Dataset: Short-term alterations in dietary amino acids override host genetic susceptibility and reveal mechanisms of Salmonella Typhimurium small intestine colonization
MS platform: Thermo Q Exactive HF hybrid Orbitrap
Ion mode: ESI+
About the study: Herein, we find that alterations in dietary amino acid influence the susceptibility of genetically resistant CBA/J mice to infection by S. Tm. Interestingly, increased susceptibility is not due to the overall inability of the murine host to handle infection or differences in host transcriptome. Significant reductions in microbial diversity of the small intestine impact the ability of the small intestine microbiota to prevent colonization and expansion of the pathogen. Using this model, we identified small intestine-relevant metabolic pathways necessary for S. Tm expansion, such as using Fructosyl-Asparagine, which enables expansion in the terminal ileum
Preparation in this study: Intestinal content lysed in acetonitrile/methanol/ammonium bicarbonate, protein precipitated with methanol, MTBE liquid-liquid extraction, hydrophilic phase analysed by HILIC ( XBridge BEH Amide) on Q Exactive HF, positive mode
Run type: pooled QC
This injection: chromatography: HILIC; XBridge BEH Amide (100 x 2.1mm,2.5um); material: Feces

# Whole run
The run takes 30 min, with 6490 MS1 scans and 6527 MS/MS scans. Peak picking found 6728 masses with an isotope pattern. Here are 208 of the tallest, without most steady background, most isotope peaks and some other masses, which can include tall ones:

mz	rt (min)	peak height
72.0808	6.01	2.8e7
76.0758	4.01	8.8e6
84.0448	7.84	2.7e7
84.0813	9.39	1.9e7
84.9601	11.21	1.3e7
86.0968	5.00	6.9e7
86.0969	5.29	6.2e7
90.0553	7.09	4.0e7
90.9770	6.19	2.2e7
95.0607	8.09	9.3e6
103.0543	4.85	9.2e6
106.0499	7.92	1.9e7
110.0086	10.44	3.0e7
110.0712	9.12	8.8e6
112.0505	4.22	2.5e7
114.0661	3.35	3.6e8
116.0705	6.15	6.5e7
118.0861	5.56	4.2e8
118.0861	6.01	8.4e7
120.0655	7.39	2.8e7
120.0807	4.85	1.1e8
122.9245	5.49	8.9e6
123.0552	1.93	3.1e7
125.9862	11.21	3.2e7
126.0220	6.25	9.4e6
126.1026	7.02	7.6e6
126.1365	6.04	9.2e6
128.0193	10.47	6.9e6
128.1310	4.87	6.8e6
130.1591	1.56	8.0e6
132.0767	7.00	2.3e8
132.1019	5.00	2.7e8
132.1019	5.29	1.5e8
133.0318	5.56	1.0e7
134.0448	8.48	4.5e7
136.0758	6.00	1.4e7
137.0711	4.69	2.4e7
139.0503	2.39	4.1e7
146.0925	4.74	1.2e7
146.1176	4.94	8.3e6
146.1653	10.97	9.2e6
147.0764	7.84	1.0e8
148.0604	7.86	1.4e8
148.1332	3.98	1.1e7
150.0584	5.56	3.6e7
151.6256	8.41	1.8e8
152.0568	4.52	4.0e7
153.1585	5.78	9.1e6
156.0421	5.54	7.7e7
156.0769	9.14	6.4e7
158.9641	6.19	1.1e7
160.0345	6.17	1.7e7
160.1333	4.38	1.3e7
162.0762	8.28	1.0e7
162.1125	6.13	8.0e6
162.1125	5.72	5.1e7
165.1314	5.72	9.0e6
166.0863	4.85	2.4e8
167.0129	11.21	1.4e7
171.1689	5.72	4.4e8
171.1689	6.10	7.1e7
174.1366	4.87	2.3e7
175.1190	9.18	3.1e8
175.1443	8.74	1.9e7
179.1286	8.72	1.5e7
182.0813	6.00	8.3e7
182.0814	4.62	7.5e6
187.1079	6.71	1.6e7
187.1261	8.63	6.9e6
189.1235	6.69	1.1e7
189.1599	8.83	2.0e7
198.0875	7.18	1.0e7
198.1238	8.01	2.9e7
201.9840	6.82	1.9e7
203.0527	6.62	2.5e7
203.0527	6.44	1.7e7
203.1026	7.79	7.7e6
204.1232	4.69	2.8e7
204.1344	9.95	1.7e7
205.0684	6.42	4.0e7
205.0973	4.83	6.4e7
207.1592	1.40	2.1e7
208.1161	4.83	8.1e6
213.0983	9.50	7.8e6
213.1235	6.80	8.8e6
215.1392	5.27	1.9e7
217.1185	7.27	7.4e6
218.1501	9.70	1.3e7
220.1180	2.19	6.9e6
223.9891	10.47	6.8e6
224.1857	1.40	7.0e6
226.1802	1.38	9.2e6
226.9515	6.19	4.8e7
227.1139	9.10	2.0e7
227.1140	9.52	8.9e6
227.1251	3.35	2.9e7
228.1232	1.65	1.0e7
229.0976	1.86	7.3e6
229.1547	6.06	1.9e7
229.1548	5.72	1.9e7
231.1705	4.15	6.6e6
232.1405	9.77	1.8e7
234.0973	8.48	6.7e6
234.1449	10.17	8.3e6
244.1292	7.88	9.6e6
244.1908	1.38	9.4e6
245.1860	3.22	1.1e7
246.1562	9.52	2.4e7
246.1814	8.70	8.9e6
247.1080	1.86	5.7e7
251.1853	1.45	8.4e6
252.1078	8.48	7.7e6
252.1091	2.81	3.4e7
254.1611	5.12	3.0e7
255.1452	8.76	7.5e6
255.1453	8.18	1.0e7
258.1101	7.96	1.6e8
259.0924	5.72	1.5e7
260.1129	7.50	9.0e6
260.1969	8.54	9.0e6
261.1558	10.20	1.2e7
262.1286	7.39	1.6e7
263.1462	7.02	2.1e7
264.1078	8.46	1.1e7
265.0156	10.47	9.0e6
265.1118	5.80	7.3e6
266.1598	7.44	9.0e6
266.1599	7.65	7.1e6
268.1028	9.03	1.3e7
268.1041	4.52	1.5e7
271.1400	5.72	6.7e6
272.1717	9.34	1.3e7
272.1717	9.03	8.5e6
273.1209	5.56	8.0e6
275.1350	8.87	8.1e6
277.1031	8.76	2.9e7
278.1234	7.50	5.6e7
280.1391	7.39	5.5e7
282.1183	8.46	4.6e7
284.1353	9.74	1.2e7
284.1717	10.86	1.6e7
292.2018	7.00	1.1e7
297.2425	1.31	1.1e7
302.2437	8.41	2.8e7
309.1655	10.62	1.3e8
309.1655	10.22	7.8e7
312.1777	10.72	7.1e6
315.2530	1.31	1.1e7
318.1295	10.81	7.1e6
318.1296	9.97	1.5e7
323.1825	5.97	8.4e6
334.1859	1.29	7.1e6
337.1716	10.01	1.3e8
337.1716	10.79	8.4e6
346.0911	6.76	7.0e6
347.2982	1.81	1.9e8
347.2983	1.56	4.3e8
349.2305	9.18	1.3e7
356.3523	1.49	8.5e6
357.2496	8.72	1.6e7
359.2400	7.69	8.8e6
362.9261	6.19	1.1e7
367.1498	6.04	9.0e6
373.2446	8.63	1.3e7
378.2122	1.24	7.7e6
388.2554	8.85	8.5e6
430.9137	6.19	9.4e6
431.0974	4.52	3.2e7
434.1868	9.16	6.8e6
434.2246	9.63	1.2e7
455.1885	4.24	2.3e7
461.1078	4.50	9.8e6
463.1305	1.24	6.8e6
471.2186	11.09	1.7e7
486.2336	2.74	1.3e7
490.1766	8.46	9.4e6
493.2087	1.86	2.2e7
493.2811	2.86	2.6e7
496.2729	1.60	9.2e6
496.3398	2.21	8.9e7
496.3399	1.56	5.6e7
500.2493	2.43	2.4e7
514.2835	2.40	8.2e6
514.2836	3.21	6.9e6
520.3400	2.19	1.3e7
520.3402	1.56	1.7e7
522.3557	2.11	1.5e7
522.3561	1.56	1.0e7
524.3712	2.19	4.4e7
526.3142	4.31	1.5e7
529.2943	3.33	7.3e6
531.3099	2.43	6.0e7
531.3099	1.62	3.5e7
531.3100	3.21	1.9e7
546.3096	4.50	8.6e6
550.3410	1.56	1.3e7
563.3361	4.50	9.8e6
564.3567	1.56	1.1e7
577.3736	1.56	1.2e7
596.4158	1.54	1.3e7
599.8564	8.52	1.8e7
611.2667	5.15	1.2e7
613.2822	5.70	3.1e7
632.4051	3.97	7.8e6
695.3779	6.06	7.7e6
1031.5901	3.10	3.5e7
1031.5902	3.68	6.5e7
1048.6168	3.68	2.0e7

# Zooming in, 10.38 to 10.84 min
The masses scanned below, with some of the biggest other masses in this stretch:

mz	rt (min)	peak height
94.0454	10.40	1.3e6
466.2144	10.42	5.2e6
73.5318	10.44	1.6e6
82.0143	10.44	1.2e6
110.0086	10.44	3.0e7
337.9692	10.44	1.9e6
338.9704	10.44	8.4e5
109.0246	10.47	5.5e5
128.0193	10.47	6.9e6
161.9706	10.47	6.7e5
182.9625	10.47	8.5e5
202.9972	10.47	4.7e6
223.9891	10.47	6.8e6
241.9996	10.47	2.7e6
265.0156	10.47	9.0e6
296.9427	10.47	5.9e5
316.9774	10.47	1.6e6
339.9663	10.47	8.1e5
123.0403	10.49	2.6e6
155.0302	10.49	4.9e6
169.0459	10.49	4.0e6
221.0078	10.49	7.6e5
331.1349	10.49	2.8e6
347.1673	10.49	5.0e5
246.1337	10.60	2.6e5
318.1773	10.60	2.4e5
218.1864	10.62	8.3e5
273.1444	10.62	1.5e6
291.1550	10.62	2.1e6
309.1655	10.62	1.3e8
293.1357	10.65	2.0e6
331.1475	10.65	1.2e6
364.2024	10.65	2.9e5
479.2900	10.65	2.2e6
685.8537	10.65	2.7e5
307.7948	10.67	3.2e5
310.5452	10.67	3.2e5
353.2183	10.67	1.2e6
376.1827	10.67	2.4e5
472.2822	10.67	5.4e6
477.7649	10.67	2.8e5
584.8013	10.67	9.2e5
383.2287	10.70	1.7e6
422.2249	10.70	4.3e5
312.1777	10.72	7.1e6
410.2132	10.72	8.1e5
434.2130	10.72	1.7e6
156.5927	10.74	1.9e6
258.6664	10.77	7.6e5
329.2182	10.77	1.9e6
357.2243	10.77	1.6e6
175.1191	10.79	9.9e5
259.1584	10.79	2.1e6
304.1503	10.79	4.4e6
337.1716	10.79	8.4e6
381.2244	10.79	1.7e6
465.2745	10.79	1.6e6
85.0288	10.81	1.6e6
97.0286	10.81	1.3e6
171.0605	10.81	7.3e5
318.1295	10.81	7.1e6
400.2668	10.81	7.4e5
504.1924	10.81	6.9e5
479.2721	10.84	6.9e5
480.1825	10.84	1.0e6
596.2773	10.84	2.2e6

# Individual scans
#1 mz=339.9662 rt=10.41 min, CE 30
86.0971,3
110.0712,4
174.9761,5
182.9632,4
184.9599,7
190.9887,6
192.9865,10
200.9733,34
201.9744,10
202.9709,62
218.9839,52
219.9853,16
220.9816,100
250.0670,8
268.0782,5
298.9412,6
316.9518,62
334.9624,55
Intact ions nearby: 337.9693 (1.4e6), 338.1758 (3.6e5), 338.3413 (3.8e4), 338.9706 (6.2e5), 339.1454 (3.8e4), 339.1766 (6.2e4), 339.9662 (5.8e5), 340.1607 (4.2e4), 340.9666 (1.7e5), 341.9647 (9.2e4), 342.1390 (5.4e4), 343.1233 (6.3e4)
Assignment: Likely inorganic or metal-containing ion. Confidence 0.80.

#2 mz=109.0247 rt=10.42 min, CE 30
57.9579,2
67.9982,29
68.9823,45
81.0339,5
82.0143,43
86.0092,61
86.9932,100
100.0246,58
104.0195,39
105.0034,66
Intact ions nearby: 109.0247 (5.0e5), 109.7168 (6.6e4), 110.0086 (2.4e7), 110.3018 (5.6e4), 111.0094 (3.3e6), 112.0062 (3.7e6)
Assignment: Reads as magnesium adduct ion (MgC3H5N2O+). Confidence 0.88.

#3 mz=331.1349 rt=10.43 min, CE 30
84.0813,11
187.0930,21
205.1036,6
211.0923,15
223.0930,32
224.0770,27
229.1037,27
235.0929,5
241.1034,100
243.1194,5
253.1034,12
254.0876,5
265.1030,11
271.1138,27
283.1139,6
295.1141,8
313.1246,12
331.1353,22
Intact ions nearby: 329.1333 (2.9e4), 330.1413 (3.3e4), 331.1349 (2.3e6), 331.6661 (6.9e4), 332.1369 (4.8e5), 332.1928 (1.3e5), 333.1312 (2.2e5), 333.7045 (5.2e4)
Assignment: Neutral losses: H2O to 313.1246, C2H4O2 to 271.1138. By mass alone: 84.0813 C5H10N+. Tentative formulas, best first: C10H23N2O10+ 0.30.

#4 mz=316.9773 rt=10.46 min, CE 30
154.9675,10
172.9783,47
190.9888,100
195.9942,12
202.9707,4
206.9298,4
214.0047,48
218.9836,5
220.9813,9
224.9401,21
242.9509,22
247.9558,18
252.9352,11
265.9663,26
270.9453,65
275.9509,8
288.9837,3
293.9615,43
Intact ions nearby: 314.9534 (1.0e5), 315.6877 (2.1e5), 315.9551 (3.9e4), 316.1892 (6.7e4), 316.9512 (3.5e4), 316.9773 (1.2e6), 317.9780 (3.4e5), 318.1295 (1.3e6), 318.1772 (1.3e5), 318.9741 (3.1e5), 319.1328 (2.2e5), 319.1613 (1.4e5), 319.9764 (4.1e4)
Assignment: Likely inorganic or metal-containing ion. Confidence 0.80.

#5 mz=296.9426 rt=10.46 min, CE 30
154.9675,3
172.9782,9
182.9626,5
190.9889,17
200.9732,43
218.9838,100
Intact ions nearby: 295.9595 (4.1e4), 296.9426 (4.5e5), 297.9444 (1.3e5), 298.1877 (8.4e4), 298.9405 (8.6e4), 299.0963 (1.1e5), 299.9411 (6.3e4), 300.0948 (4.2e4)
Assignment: Likely inorganic or metal-containing ion. Confidence 0.80.

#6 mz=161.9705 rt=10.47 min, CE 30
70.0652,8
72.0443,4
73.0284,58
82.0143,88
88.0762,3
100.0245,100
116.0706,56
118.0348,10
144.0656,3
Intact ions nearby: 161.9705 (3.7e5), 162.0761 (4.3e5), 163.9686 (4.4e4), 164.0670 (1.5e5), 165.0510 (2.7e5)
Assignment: Neutral losses: SO3 to 82.0143. The spectrum may be mixed.

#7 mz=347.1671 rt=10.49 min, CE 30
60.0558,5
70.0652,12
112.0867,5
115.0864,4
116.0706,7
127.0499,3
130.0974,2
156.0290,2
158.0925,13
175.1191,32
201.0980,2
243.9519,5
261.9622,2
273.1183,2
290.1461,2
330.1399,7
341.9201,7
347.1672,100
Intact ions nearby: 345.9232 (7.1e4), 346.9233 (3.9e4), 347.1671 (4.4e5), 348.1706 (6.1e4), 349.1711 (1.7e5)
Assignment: C12H23N6O6+; most likely C12H22N6O6 as [M+H]+. No structure assigned. Confidence 0.94.
Peak assignments:
- 70.0652: C4H8N+
- 112.0867: C5H10N3+
- 115.0864: C5H11N2O+
- 116.0706: C5H10NO2+
- 127.0499: C5H7N2O2+
- 130.0974: C5H12N3O+
- 156.0290: C6H6NO4+
- 158.0925: C6H12N3O2+
- 175.1191: C6H15N4O2+
- 201.0980: C7H13N4O3+
- 290.1461: C10H20N5O5+ (C2H3NO lost)
- 347.1672: precursor

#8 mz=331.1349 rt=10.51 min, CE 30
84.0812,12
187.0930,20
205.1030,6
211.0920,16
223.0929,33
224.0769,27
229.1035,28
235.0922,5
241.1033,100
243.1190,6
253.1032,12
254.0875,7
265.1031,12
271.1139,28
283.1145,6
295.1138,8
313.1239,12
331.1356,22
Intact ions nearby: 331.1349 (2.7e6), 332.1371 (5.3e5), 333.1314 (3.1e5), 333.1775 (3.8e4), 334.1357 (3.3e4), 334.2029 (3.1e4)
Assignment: Neutral losses: H2O to 313.1239, C2H4O2 to 271.1139. By mass alone: 84.0812 C5H10N+. Tentative formulas, best first: C10H23N2O10+ 0.29.

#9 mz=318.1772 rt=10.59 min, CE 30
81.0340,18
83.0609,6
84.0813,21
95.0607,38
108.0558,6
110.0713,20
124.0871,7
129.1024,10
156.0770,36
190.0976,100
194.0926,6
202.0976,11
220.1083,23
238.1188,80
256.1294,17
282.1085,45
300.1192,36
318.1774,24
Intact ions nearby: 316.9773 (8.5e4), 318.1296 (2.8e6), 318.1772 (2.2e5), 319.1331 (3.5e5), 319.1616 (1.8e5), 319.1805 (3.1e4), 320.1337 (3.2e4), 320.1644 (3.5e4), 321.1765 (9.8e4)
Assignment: By mass alone: 156.0770 C6H10N3O2+, 129.1024 C6H13N2O+, 124.0871 C6H10N3+, 110.0713 C5H8N3+, 108.0558 C5H6N3+, 95.0607 C5H7N2+, 84.0813 C5H10N+. Possible markers: 110.0713 (histidine immonium), 84.0813 (lysine or pipecolate immonium). The spectrum may be mixed.

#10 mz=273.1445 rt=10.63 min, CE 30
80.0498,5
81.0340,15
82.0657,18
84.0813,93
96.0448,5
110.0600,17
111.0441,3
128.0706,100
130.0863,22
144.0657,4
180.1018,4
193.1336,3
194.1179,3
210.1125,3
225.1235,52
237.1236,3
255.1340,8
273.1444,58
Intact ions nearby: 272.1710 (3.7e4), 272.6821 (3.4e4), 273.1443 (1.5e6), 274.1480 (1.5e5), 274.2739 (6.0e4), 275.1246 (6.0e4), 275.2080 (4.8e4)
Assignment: Composition C12H21N2O5+; not identified further. Confidence 0.99. Class: Carboxylic acids and derivatives.
Peak assignments:
- 80.0498: C5H6N+
- 81.0340: C5H5O+
- 82.0657: C5H8N+
- 84.0813: C5H10N+
- 96.0448: C5H6NO+
- 110.0600: C6H8NO+
- 128.0706: C6H10NO2+
- 130.0863: C6H12NO2+
- 225.1235: C11H17N2O3+ (CH4O2 lost)
- 255.1340: C12H19N2O4+ (H2O lost)
- 273.1444: precursor

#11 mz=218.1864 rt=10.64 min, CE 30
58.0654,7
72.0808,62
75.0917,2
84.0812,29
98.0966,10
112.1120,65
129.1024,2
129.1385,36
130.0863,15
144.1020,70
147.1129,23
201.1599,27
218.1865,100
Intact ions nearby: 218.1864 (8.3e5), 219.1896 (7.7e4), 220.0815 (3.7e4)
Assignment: C10H24N3O2+; most likely C10H23N3O2 as [M+H]+. No structure assigned. Confidence 0.99.
Ranked candidates for C10H23N3O2 [M+H]+:
- Spermic acid 1, NCCCNCCCCNCCC(=O)O (8%)
- NCCCCNCCCNCCC(=O)O (in silico) (4%)
- N-[4-(3-aminopropylamino)butyl]-2-hydroxypropanamide, CC(O)C(=O)NCCCCNCCCN (in silico) (3%)
- something else (85%)
Peak assignments:
- 58.0654: C3H8N+
- 72.0808: C4H10N+
- 84.0812: C5H10N+
- 98.0966: C6H12N+
- 112.1120: C7H14N+
- 129.1385: C7H17N2+ (C3H7NO2 lost)
- 130.0863: C6H12NO2+ (C4H12N2 lost)
- 144.1020: C7H14NO2+ (C3H10N2 lost)
- 147.1129: C6H15N2O2+ (C4H9N lost)
- 201.1599: C10H21N2O2+ (NH3 lost)
- 218.1865: precursor

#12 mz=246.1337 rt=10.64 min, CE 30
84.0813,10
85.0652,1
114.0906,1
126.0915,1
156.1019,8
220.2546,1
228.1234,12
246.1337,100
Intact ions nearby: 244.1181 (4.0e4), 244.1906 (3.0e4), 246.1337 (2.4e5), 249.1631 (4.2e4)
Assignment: Composition C11H20NO5+; not identified further. Confidence 0.99.
Peak assignments:
- 84.0813: C5H10N+
- 85.0652: C5H9O+
- 114.0906: C6H12NO+
- 126.0915: C7H12NO+
- 156.1019: C8H14NO2+ (C3H6O3 lost)
- 228.1234: C11H18NO4+ (H2O lost)
- 246.1337: precursor

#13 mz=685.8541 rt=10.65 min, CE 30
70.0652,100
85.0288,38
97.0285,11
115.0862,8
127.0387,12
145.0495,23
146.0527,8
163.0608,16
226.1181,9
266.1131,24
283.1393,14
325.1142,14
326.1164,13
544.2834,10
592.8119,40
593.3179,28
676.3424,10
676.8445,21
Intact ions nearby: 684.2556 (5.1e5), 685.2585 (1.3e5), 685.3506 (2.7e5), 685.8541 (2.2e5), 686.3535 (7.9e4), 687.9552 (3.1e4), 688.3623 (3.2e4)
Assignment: By mass alone: 145.0495 C6H9O4+, 127.0387 C6H7O3+, 97.0285 C5H5O2+, 85.0288 C4H5O2+, 70.0652 C4H8N+. Possible markers: 70.0652 (proline immonium). The spectrum may be mixed.

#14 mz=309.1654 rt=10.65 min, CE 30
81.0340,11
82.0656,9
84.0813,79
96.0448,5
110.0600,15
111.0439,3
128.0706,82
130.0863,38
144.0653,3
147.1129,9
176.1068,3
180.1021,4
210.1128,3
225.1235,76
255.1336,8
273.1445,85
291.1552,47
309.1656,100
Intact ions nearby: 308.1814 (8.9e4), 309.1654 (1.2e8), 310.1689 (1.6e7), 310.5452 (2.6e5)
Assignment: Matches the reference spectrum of fructosyl-lysine. Formula C12H24N2O7, ion [M+H]+, structure NC(CCCCNCC(=O)C(O)C(O)C(O)CO)C(=O)O. (Organic acids and derivatives / Carboxylic acids and derivatives).
Peak assignments:
- 81.0340: C5H5O+
- 82.0656: C5H8N+
- 84.0813: C5H10N+
- 96.0448: C5H6NO+
- 110.0600: C6H8NO+
- 111.0439: C6H7O2+
- 128.0706: C6H10NO2+
- 130.0863: C6H12NO2+
- 144.0653: C6H10NO3+
- 147.1129: C6H15N2O2+
- 176.1068: C11H14NO+
- 180.1021: C10H14NO2+
- 225.1235: C11H17N2O3+
- 255.1336: C12H19N2O4+ (3 H2O lost)
- 273.1445: C12H21N2O5+ (2 H2O lost)
- 291.1552: C12H23N2O6+ (H2O lost)
- 309.1656: precursor

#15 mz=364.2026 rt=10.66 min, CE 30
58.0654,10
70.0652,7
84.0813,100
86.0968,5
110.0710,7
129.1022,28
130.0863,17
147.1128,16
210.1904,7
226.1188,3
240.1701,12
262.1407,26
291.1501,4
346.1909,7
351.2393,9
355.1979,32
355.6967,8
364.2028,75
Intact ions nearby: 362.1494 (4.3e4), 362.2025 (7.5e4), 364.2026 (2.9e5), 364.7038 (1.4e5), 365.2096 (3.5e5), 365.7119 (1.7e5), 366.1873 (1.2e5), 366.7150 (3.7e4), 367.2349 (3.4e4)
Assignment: By mass alone: 147.1128 C6H15N2O2+, 130.0863 C6H12NO2+, 129.1022 C6H13N2O+, 110.0710 C5H8N3+, 84.0813 C5H10N+, 70.0652 C4H8N+, 58.0654 C3H8N+. Possible markers: 84.0813 (lysine or pipecolate immonium).

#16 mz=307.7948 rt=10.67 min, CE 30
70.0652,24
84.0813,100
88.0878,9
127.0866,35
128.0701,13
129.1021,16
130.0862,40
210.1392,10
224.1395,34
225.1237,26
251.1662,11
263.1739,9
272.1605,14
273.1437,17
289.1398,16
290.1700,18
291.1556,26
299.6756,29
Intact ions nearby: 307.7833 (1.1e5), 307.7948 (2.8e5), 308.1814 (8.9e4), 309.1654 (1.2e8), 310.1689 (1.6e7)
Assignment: By mass alone: 84.0813 C5H10N+, 70.0652 C4H8N+. Possible markers: 84.0813 (lysine or pipecolate immonium), 70.0652 (proline immonium).

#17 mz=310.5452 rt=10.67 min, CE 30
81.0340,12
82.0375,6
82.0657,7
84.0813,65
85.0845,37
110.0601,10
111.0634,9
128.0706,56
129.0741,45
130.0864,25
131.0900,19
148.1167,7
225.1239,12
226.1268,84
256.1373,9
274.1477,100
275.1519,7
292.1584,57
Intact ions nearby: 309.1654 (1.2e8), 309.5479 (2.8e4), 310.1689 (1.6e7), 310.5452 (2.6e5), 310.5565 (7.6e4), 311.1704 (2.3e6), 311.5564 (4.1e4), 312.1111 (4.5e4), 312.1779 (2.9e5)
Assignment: By mass alone: 110.0601 C6H8NO+, 84.0813 C5H10N+, 82.0657 C5H8N+, 81.0340 C5H5O+. Possible markers: 84.0813 (lysine or pipecolate immonium). The spectrum may be mixed.

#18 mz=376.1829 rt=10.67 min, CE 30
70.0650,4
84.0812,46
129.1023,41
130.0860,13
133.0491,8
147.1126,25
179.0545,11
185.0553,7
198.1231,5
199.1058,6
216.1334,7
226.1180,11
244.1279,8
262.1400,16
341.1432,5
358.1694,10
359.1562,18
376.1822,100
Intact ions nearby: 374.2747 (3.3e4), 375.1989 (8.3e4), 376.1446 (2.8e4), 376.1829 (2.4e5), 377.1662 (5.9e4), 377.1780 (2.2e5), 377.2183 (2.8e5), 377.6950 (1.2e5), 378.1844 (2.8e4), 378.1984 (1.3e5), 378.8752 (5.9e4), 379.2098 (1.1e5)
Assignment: Neutral losses: NH3 to 359.1562. Tentative formulas, best first: C14H26N5O7+ 0.69; C20H24F2N3O2+ 0.20. Top candidate: [M+H]+ of C14H25N5O7. Under C14H26N5O7+: peaks explained: 359.1562 C14H23N4O7+, 262.1400 C10H20N3O5+, 226.1180 C10H16N3O3+, 198.1231 C9H16N3O2+, 185.0553 C7H9N2O4+, 179.0545 C6H11O6+, 147.1126 C6H15N2O2+, 133.0491 C5H9O4+, 130.0860 C6H12NO2+, 129.1023 C6H13N2O+, 84.0812 C5H10N+, 70.0650 C4H8N+.

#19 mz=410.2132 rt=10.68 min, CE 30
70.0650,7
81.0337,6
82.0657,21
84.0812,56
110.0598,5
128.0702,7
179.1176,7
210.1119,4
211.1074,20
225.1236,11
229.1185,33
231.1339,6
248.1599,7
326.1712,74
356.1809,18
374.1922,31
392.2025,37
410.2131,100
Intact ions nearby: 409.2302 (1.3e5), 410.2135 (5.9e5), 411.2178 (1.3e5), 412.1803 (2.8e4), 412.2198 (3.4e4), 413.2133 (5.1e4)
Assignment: C16H32N3O9+; most likely C16H31N3O9 as [M+H]+. No structure assigned. Confidence 0.94. Class: Carboxylic acids and derivatives.
Peak assignments:
- 70.0650: C4H8N+
- 81.0337: C5H5O+
- 82.0657: C5H8N+
- 84.0812: C5H10N+
- 110.0598: C6H8NO+
- 128.0702: C6H10NO2+
- 179.1176: C10H15N2O+
- 210.1119: C11H16NO3+
- 211.1074: C10H15N2O3+
- 225.1236: C11H17N2O3+
- 229.1185: C10H17N2O4+
- 231.1339: C10H19N2O4+
- 248.1599: C10H22N3O4+
- 326.1712: C15H24N3O5+
- 356.1809: C16H26N3O6+ (3 H2O lost)
- 374.1922: C16H28N3O7+ (2 H2O lost)
- 392.2025: C16H30N3O8+ (H2O lost)
- 410.2131: precursor

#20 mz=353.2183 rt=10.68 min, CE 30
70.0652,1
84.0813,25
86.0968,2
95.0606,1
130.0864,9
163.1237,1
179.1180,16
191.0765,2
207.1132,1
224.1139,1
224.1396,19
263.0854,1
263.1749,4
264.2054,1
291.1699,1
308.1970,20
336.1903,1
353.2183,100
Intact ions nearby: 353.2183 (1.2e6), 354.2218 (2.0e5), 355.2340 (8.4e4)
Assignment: Composition C17H29N4O4+; not identified further. Confidence 0.93. Class: Carboxylic acids and derivatives.
Peak assignments:
- 84.0813: C5H10N+
- 86.0968: C5H12N+
- 95.0606: C5H7N2+
- 130.0864: C6H12NO2+
- 179.1180: C10H15N2O+
- 207.1132: C11H15N2O2+
- 224.1396: C11H18N3O2+
- 263.1749: C15H23N2O2+ (C2H6N2O2 lost)
- 308.1970: C16H26N3O3+ (CH3NO lost)
- 353.2183: precursor

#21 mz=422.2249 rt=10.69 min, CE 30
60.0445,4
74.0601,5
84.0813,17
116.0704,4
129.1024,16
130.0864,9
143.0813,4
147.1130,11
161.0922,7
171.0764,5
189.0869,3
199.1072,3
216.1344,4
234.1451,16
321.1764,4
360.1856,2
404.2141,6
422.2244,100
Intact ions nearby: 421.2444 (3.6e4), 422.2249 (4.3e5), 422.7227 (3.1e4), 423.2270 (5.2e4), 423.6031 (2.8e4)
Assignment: C16H32N5O8+; most likely C16H31N5O8 as [M+H]+. No structure assigned. Confidence 1.00. Class: Polypeptides.
Ranked candidates for C16H31N5O8 [M+H]+:
- CC(O)C(N)C(=O)NC(CO)C(=O)NC(CO)C(=O)NC(CCCCN)C(=O)O (in silico) (17%)
- something else (83%)
Peak assignments:
- 60.0445: C2H6NO+
- 74.0601: C3H8NO+
- 84.0813: C5H10N+
- 116.0704: C5H10NO2+
- 129.1024: C6H13N2O+
- 130.0864: C6H12NO2+
- 143.0813: C6H11N2O2+
- 147.1130: C6H15N2O2+
- 161.0922: C6H13N2O3+
- 171.0764: C7H11N2O3+
- 189.0869: C7H13N2O4+
- 199.1072: C9H15N2O3+
- 216.1344: C9H18N3O3+
- 234.1451: C9H20N3O4+
- 321.1764: C12H25N4O6+
- 404.2141: C16H30N5O7+ (H2O lost)
- 422.2244: precursor

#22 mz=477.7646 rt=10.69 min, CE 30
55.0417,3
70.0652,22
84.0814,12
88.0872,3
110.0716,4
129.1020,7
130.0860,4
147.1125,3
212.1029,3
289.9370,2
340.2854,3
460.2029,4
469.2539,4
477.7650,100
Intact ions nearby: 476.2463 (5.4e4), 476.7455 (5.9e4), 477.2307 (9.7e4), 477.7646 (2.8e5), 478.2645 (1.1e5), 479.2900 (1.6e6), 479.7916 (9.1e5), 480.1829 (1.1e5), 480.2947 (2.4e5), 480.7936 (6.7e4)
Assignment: By mass alone: 147.1125 C6H15N2O2+, 130.0860 C6H12NO2+, 129.1020 C6H13N2O+, 110.0716 C5H8N3+, 88.0872 C3H10N3+, 70.0652 C4H8N+. Possible markers: 110.0716 (histidine immonium), 70.0652 (proline immonium).

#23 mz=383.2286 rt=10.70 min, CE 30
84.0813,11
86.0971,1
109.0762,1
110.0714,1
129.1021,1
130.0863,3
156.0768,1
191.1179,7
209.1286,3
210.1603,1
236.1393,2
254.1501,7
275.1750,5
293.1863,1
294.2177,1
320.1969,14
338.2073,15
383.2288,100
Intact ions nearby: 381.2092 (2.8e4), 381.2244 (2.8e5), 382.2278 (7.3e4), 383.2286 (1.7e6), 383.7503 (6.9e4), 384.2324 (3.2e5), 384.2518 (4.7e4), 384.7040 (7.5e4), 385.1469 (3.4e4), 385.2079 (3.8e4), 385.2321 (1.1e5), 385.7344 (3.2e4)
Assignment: C18H31N4O5+; most likely C18H30N4O5 as [M+H]+. No structure assigned. Confidence 0.90. Class: Carboxylic acids and derivatives.
Peak assignments:
- 84.0813: C5H10N+
- 86.0971: C5H12N+
- 109.0762: C6H9N2+
- 110.0714: C5H8N3+
- 129.1021: C6H13N2O+
- 130.0863: C6H12NO2+
- 156.0768: C6H10N3O2+
- 191.1179: C11H15N2O+
- 209.1286: C11H17N2O2+
- 210.1603: C11H20N3O+
- 236.1393: C12H18N3O2+
- 254.1501: C12H20N3O3+
- 275.1750: C16H23N2O2+
- 293.1863: C16H25N2O3+ (C2H6N2O2 lost)
- 294.2177: C16H28N3O2+ (C2H3NO3 lost)
- 320.1969: C17H26N3O3+ (CH5NO2 lost)
- 338.2073: C17H28N3O4+ (CH3NO lost)
- 383.2288: precursor

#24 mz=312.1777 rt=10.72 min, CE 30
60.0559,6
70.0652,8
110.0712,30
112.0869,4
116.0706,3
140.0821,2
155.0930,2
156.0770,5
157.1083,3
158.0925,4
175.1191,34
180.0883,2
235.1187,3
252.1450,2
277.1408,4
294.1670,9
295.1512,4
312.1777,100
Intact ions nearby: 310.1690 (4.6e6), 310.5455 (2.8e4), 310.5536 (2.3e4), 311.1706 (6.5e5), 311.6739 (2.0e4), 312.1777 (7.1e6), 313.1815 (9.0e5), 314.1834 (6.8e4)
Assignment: C12H22N7O3+; most likely C12H21N7O3 as [M+H]+. No structure assigned. Confidence 0.98. Class: Carboxylic acids and derivatives.
Peak assignments:
- 70.0652: C4H8N+
- 110.0712: C5H8N3+
- 112.0869: C5H10N3+
- 116.0706: C5H10NO2+
- 140.0821: C6H10N3O+
- 155.0930: C6H11N4O+
- 156.0770: C6H10N3O2+
- 157.1083: C6H13N4O+
- 158.0925: C6H12N3O2+
- 175.1191: C6H15N4O2+
- 180.0883: C7H10N5O+
- 235.1187: C11H15N4O2+ (CH7N3O lost)
- 252.1450: C11H18N5O2+ (CH4N2O lost)
- 277.1408: C12H17N6O2+ (H2O + NH3 lost)
- 294.1670: C12H20N7O2+ (H2O lost)
- 295.1512: C12H19N6O3+ (NH3 lost)
- 312.1777: precursor

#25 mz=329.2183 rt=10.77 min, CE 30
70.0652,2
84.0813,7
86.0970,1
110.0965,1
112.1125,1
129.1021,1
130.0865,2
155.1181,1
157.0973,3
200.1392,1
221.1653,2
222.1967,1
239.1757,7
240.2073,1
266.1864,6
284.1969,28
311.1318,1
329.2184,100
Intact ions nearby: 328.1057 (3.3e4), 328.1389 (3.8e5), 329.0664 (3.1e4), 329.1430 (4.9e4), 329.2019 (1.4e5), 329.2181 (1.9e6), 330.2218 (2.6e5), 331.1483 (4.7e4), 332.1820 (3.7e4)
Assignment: Composition C15H29N4O4+; not identified further. Confidence 0.97. Class: Carboxylic acids and derivatives.
Ranked candidates for C15H28N4O4 [M+H]+:
- NC(CCCCN=CCC=NCCCCC(N)C(=O)O)C(=O)O (in silico) (14%)
- NC(CCCCN1C=CN(CCCCC(N)C(=O)O)C1)C(=O)O (9%)
- CC(C=NCCCCC(N)C(=O)O)=NCCCCC(N)C(=O)O (in silico) (5%)
- something else (72%)
Peak assignments:
- 70.0652: C4H8N+
- 84.0813: C5H10N+
- 112.1125: C7H14N+
- 129.1021: C6H13N2O+
- 130.0865: C6H12NO2+
- 155.1181: C8H15N2O+
- 157.0973: C7H13N2O2+
- 200.1392: C9H18N3O2+
- 221.1653: C13H21N2O+
- 239.1757: C13H23N2O2+ (C2H6N2O2 lost)
- 240.2073: C13H26N3O+ (C2H3NO3 lost)
- 266.1864: C14H24N3O2+ (CH5NO2 lost)
- 284.1969: C14H26N3O3+ (CH3NO lost)
- 329.2184: precursor

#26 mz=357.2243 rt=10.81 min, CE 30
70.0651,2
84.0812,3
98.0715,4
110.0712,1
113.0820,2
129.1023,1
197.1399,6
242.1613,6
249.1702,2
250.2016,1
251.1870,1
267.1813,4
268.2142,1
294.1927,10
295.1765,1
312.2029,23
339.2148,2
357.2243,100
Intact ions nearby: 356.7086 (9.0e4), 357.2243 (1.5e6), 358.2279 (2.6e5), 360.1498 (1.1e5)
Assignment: C15H29N6O4+; most likely C15H28N6O4 as [M+H]+. No structure assigned. Confidence 0.86. Class: Carboxylic acids and derivatives.
Ranked candidates for C15H28N6O4 [M+H]+:
- CC1NC(=NCCCC(N)C(=O)O)NC1=NCCCCC(N)C(=O)O (45%)
- something else (55%)
Peak assignments:
- 70.0651: C4H8N+
- 84.0812: C5H10N+
- 98.0715: C4H8N3+
- 110.0712: C5H8N3+
- 113.0820: C4H9N4+
- 129.1023: C6H13N2O+
- 197.1399: C9H17N4O+
- 242.1613: C10H20N5O2+
- 251.1870: C13H23N4O+
- 267.1813: C13H23N4O2+ (C2H6N2O2 lost)
- 268.2142: C13H26N5O+ (C2H3NO3 lost)
- 294.1927: C14H24N5O2+ (CH5NO2 lost)
- 295.1765: C14H23N4O3+ (CH6N2O lost)
- 312.2029: C14H26N5O3+ (CH3NO lost)
- 339.2148: C15H27N6O3+ (H2O lost)
- 357.2243: precursor

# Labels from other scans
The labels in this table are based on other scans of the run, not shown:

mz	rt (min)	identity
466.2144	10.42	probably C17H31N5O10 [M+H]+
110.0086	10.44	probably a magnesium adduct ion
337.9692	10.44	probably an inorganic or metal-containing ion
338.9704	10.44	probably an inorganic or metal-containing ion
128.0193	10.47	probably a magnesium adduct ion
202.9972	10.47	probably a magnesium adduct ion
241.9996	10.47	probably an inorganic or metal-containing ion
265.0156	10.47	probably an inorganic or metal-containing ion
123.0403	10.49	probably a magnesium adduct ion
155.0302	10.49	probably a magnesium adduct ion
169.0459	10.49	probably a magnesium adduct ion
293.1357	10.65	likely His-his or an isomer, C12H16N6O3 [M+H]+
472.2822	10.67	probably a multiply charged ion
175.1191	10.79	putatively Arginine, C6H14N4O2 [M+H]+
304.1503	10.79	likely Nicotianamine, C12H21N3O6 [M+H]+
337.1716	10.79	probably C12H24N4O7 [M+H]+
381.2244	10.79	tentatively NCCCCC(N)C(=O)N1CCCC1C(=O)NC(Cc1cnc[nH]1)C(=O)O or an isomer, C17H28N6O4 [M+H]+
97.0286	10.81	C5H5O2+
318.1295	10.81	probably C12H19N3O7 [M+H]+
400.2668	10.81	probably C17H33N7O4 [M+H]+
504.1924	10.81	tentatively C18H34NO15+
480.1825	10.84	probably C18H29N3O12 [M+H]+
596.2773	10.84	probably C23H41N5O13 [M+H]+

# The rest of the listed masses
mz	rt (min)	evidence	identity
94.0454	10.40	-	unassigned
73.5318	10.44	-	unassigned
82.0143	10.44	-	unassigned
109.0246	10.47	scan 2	probably a magnesium adduct ion
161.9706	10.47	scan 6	unassigned
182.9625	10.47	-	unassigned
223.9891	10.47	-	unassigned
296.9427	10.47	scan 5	probably an inorganic or metal-containing ion
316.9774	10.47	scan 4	probably an inorganic or metal-containing ion
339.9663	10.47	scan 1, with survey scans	probably an isotope peak of 337.9692
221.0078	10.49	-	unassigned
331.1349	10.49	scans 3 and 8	unassigned
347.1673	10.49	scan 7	probably C12H22N6O6 [M+H]+
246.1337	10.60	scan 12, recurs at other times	C11H20NO5+ (perhaps background, or a peak's tail)
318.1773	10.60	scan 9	unassigned
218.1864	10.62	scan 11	probably C10H23N3O2 [M+H]+
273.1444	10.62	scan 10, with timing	probably [M+H-2H2O]+ of the molecule that gives 309.1655 (putatively fructosyl-lysine)
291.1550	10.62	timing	probably [M+H-H2O]+ of the molecule that gives 309.1655 (putatively fructosyl-lysine)
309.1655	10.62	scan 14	putatively fructosyl-lysine, C12H24N2O7 [M+H]+
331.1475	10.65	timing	probably [M+Na]+ of the molecule that gives 309.1655 (putatively fructosyl-lysine)
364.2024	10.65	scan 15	unassigned
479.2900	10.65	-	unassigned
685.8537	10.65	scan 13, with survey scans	probably an isotope peak of 685.3518
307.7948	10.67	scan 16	unassigned
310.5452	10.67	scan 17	unassigned
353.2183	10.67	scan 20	C17H29N4O4+
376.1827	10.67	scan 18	unassigned
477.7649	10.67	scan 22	unassigned
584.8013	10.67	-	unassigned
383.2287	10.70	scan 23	probably C18H30N4O5 [M+H]+
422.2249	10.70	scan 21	probably C16H31N5O8 [M+H]+
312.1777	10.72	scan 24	probably C12H21N7O3 [M+H]+
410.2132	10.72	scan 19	probably C16H31N3O9 [M+H]+
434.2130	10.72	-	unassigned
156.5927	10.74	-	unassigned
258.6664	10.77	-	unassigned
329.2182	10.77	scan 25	C15H29N4O4+
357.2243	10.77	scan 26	probably C15H28N6O4 [M+H]+
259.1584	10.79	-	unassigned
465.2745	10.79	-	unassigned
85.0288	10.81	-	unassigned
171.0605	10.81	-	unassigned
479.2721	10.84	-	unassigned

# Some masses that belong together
- At 10.62 min, 4 masses probably come from one molecule, putatively fructosyl-lysine (C12H24N2O7): 309.1655 [M+H]+, 331.1475 [M+Na]+, 291.1550 [M+H-H2O]+ and 273.1444 [M+H-2H2O]+.